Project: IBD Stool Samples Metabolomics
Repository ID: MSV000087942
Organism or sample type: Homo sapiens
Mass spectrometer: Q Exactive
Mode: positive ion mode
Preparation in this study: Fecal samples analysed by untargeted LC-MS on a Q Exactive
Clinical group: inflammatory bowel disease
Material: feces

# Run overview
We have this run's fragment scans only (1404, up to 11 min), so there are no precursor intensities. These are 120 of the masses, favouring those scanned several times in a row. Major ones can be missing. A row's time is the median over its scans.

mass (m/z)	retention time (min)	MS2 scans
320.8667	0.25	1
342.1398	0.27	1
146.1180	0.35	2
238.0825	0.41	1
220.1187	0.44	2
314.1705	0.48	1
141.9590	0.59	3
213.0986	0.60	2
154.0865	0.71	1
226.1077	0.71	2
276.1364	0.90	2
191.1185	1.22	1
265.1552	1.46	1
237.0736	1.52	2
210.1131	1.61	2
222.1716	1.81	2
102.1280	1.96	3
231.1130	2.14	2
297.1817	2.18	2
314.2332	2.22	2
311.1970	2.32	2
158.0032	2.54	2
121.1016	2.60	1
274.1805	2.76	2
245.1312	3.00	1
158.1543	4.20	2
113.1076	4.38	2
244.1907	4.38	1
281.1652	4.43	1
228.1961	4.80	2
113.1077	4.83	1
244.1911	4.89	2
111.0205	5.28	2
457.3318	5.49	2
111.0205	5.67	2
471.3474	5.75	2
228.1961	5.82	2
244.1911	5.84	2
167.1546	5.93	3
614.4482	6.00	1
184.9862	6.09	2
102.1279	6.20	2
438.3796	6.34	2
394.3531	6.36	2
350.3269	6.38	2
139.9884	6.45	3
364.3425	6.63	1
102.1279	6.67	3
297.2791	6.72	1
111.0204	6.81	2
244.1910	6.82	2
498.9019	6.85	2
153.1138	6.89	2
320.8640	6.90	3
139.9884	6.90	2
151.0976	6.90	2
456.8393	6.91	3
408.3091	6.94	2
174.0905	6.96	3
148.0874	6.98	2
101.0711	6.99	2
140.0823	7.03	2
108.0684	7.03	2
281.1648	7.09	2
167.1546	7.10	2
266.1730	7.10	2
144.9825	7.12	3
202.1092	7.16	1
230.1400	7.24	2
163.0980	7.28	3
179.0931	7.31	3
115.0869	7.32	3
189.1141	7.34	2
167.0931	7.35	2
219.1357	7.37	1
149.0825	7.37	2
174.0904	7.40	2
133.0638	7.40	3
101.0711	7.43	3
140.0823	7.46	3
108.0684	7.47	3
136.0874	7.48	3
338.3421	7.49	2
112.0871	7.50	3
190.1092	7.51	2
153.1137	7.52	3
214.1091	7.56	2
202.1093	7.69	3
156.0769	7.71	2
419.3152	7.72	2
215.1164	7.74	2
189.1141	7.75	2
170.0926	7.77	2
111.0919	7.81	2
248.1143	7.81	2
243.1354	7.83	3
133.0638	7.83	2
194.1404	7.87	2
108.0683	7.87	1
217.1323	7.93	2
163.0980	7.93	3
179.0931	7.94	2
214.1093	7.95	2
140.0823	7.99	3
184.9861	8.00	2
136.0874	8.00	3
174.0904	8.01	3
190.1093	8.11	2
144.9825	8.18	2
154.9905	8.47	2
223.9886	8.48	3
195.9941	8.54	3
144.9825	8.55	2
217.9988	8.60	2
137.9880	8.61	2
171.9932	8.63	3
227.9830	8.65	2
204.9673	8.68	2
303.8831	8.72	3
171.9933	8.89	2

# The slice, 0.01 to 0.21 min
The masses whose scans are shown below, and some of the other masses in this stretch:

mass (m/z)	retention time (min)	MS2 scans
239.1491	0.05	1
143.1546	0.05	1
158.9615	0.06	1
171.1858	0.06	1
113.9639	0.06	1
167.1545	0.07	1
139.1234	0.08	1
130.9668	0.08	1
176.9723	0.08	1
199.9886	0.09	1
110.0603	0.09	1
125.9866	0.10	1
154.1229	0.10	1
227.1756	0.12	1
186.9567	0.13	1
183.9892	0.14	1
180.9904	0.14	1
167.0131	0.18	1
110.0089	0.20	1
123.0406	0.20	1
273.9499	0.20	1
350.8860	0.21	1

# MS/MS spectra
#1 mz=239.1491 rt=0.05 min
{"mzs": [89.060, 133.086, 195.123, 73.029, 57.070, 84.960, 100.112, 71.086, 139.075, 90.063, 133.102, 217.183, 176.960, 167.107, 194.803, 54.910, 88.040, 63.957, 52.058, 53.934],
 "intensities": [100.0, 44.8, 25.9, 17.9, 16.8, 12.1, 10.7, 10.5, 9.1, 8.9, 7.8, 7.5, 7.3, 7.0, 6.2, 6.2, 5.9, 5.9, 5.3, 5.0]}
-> [M+H]+ of C10H22O6; best candidate, uncertain: pentaethylene glycol, OCCOCCOCCOCCOCCO. (p = 0.65). Likely class: Organooxygen compounds.
Structure candidates for C10H22O6 [M+H]+, most likely first:
  pentaethylene glycol, OCCOCCOCCOCCOCCO (0.65)
  not listed (0.35)
Peak assignments:
  57.070: C4H9+
  71.086: C5H11+
  73.029: C3H5O2+
  89.060: C4H9O2+
  133.086: C6H13O3+
  139.075: C8H11O2+
  167.107: C10H15O2+
  195.123: C8H19O5+ (loss of C2H4O)

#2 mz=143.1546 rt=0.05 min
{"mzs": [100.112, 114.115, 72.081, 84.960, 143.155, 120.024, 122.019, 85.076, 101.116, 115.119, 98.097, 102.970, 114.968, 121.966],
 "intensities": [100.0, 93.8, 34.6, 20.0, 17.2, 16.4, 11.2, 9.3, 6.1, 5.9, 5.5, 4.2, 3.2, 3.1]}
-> Likely formula C8H18N2 ([M+H]+, ion C8H19N2+). (p = 0.82).
Peak assignments:
  72.081: C4H10N+ (loss of C4H9N)
  85.076: C4H9N2+ (loss of C4H10)
  98.097: C6H12N+ (loss of C2H7N)
  100.112: C6H14N+ (loss of C2H5N)
  143.155: C8H19N2+ (precursor)

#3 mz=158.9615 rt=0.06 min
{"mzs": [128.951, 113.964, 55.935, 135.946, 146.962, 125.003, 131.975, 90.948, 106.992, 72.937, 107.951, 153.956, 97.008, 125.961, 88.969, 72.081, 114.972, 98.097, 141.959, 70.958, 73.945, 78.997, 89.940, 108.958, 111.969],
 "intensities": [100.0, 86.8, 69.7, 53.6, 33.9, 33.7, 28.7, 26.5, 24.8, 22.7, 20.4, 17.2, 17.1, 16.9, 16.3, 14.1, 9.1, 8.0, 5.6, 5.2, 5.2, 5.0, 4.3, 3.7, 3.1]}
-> Likely salt cluster ion. (p = 0.80)

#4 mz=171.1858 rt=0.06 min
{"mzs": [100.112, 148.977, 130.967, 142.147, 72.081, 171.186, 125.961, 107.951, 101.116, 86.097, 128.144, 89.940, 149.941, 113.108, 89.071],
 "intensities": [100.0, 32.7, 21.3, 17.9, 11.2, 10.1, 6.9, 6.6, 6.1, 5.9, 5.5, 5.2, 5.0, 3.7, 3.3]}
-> Likely formula C10H22N2 ([M+H]+, ion C10H23N2+). (p = 0.87).
Structure candidates for C10H22N2 [M+H]+, most likely first:
  N,N,N',N'-tetraethylethene-1,2-diamine, CCN(C=CN(CC)CC)CC (0.17)
  not listed (0.83)
Peak assignments:
  72.081: C4H10N+ (loss of C6H13N)
  86.097: C5H12N+ (loss of C5H11N)
  100.112: C6H14N+ (loss of C4H9N)
  128.144: C8H18N+ (loss of C2H5N)
  171.186: C10H23N2+ (precursor)

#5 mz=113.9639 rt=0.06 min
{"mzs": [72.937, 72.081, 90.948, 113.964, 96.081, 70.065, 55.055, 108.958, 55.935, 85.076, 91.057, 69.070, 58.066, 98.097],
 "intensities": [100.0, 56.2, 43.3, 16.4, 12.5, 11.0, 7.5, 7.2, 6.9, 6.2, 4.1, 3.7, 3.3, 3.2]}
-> Probably not a sample metabolite as such: iron adduct ion, FeC2H4NO+. A better scan would help confirm this. (p = 0.95)

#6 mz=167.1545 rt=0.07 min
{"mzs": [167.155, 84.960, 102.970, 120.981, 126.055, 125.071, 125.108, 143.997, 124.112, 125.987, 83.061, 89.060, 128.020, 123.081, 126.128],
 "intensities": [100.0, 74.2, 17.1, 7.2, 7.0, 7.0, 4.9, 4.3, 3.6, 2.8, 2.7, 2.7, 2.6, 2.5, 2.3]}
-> Tentative composition C10H19N2+. The call may need more than this one scan.

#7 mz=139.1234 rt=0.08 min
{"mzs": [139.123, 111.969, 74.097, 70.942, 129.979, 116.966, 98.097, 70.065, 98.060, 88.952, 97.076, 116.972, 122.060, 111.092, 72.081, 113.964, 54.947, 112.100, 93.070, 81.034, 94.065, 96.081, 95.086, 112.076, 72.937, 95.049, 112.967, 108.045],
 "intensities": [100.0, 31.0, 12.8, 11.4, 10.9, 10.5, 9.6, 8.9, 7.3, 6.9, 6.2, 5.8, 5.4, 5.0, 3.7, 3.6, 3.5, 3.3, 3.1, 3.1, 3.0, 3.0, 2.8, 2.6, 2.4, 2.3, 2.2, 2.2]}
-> Tentative composition C8H15N2+. The call may need more than this one scan.

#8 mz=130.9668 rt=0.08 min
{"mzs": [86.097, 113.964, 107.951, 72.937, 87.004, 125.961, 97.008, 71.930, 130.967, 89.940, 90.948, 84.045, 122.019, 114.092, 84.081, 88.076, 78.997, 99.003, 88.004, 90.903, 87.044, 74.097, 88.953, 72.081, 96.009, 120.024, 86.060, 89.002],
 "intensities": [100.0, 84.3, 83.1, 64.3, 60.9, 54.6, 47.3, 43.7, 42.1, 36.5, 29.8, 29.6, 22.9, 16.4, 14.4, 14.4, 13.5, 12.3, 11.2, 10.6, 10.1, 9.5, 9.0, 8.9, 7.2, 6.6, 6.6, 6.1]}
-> Probably not a sample metabolite as such: iron adduct ion, FeC2H5NO2+. (p = 0.97)

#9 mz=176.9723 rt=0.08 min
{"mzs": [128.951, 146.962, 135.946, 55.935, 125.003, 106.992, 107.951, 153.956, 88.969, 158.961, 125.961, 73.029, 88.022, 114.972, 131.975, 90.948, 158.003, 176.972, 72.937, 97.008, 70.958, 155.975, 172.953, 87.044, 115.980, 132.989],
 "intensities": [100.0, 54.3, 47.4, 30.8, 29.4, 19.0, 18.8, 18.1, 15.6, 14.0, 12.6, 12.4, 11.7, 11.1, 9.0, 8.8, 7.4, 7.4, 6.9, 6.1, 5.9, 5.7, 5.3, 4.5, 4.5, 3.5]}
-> Likely inorganic or metal-containing ion. (p = 0.80)

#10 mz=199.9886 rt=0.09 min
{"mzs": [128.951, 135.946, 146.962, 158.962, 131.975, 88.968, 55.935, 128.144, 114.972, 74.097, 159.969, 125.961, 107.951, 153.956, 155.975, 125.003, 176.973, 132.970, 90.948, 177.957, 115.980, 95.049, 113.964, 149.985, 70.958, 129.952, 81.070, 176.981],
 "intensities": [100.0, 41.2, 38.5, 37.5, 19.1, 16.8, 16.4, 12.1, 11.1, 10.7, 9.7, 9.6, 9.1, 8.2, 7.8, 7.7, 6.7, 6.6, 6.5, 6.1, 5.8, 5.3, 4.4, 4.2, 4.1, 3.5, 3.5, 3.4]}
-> Likely inorganic or metal-containing ion. (p = 0.80)

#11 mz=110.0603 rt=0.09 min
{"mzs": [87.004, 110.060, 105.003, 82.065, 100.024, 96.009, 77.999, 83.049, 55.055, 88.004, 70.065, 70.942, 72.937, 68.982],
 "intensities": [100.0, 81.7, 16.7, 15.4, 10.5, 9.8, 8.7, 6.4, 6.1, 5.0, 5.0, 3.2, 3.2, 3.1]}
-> Tentative composition C6H8NO+. A better scan would help confirm this. Some main peaks are unassigned, so the spectrum may be mixed.

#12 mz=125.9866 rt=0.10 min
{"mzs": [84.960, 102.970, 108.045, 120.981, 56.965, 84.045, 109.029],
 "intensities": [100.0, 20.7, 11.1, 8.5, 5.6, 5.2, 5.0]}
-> Probably not a sample metabolite as such: calcium adduct ion, CaC3H4NO2+. (p = 0.65)

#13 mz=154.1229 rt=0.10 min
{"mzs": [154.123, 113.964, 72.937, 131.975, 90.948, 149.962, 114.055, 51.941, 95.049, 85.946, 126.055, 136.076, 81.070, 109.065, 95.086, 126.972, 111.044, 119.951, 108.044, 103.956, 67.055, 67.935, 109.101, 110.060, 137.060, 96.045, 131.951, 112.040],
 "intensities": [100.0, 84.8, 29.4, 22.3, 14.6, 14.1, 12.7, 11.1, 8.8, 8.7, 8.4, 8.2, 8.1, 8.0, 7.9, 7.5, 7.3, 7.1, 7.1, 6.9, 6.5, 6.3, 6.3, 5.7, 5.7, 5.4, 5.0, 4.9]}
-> Tentative composition C9H16NO+. A better scan would help confirm this. Some main peaks are unassigned, so the spectrum may be mixed.

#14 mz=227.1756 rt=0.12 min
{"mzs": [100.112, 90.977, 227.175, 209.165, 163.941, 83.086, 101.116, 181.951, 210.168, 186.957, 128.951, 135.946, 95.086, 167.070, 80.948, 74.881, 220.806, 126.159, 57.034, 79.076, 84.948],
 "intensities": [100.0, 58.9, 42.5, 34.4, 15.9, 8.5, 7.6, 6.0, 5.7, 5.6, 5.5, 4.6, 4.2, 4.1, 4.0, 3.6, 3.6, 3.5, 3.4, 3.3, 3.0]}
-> Tentative composition C12H23N2O2+. (p = 0.81).
Structure candidates for C12H22N2O2 [M+H]+, most likely first:
  1,8-diazacyclotetradecane-2,7-dione, O=C1CCCCC(=O)NCCCCCCN1 (0.24)
  not listed (0.76)
Peak assignments:
  83.086: C6H11+
  95.086: C7H11+
  100.112: C6H14N+
  209.165: C12H21N2O+ (loss of H2O)
  227.175: C12H23N2O2+ (precursor)

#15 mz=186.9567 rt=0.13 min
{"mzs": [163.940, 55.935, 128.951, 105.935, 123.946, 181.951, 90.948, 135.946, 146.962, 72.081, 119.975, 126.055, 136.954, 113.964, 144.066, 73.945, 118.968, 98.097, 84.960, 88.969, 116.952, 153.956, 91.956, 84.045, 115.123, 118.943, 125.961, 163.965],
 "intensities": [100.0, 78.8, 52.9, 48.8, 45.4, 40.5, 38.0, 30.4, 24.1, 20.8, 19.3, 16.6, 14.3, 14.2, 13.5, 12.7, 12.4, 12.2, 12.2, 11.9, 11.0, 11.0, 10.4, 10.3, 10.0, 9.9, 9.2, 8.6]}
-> Likely inorganic or metal-containing ion. (p = 0.80)

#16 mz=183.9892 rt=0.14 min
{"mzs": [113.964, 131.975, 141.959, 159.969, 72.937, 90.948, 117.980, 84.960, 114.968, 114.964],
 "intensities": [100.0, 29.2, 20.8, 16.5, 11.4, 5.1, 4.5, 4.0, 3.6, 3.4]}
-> Likely inorganic or metal-containing ion. (p = 0.80)

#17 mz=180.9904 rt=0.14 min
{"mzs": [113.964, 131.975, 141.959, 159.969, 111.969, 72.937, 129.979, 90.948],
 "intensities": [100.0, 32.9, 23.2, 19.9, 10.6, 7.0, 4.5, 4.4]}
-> Likely inorganic or metal-containing ion. (p = 0.80)

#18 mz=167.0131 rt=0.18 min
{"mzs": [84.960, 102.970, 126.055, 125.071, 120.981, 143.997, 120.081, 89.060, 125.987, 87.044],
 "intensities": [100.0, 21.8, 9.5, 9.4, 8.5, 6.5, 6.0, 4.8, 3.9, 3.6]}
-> Probably not a sample metabolite as such: calcium adduct ion, CaC5H7N2O2+. (p = 0.65)

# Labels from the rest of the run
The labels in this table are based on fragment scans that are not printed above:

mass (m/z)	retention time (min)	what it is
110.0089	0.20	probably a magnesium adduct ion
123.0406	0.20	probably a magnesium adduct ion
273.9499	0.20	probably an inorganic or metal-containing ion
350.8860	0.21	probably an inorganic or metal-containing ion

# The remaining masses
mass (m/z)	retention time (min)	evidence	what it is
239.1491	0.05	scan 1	tentatively pentaethylene glycol, C10H22O6 [M+H]+, usually a lab contaminant
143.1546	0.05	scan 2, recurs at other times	probably C8H18N2 [M+H]+ (perhaps background, or a peak's tail)
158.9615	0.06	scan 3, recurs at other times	probably a salt cluster ion (perhaps background, or a peak's tail)
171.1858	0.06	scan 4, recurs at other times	probably C10H22N2 [M+H]+ (perhaps background, or a peak's tail)
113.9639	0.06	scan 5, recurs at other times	probably an iron adduct ion (perhaps background, or a peak's tail)
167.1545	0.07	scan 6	tentatively C10H19N2+
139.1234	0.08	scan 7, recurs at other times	tentatively C8H15N2+ (perhaps background, or a peak's tail)
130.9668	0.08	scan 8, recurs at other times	probably an iron adduct ion (perhaps background, or a peak's tail)
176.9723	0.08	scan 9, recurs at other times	probably an inorganic or metal-containing ion (perhaps background, or a peak's tail)
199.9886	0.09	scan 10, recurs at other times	probably an inorganic or metal-containing ion (perhaps background, or a peak's tail)
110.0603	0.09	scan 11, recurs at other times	tentatively C6H8NO+ (the spectrum may be mixed) (perhaps background, or a peak's tail)
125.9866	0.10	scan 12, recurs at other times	probably a calcium adduct ion (perhaps background, or a peak's tail)
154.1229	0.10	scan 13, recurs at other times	tentatively C9H16NO+ (the spectrum may be mixed) (perhaps background, or a peak's tail)
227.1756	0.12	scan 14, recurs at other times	tentatively C12H23N2O2+ (perhaps background, or a peak's tail)
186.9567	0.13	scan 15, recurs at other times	probably an inorganic or metal-containing ion (perhaps background, or a peak's tail)
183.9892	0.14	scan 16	probably an inorganic or metal-containing ion
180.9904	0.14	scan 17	probably an inorganic or metal-containing ion
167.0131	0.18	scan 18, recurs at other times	probably a calcium adduct ion (perhaps background, or a peak's tail)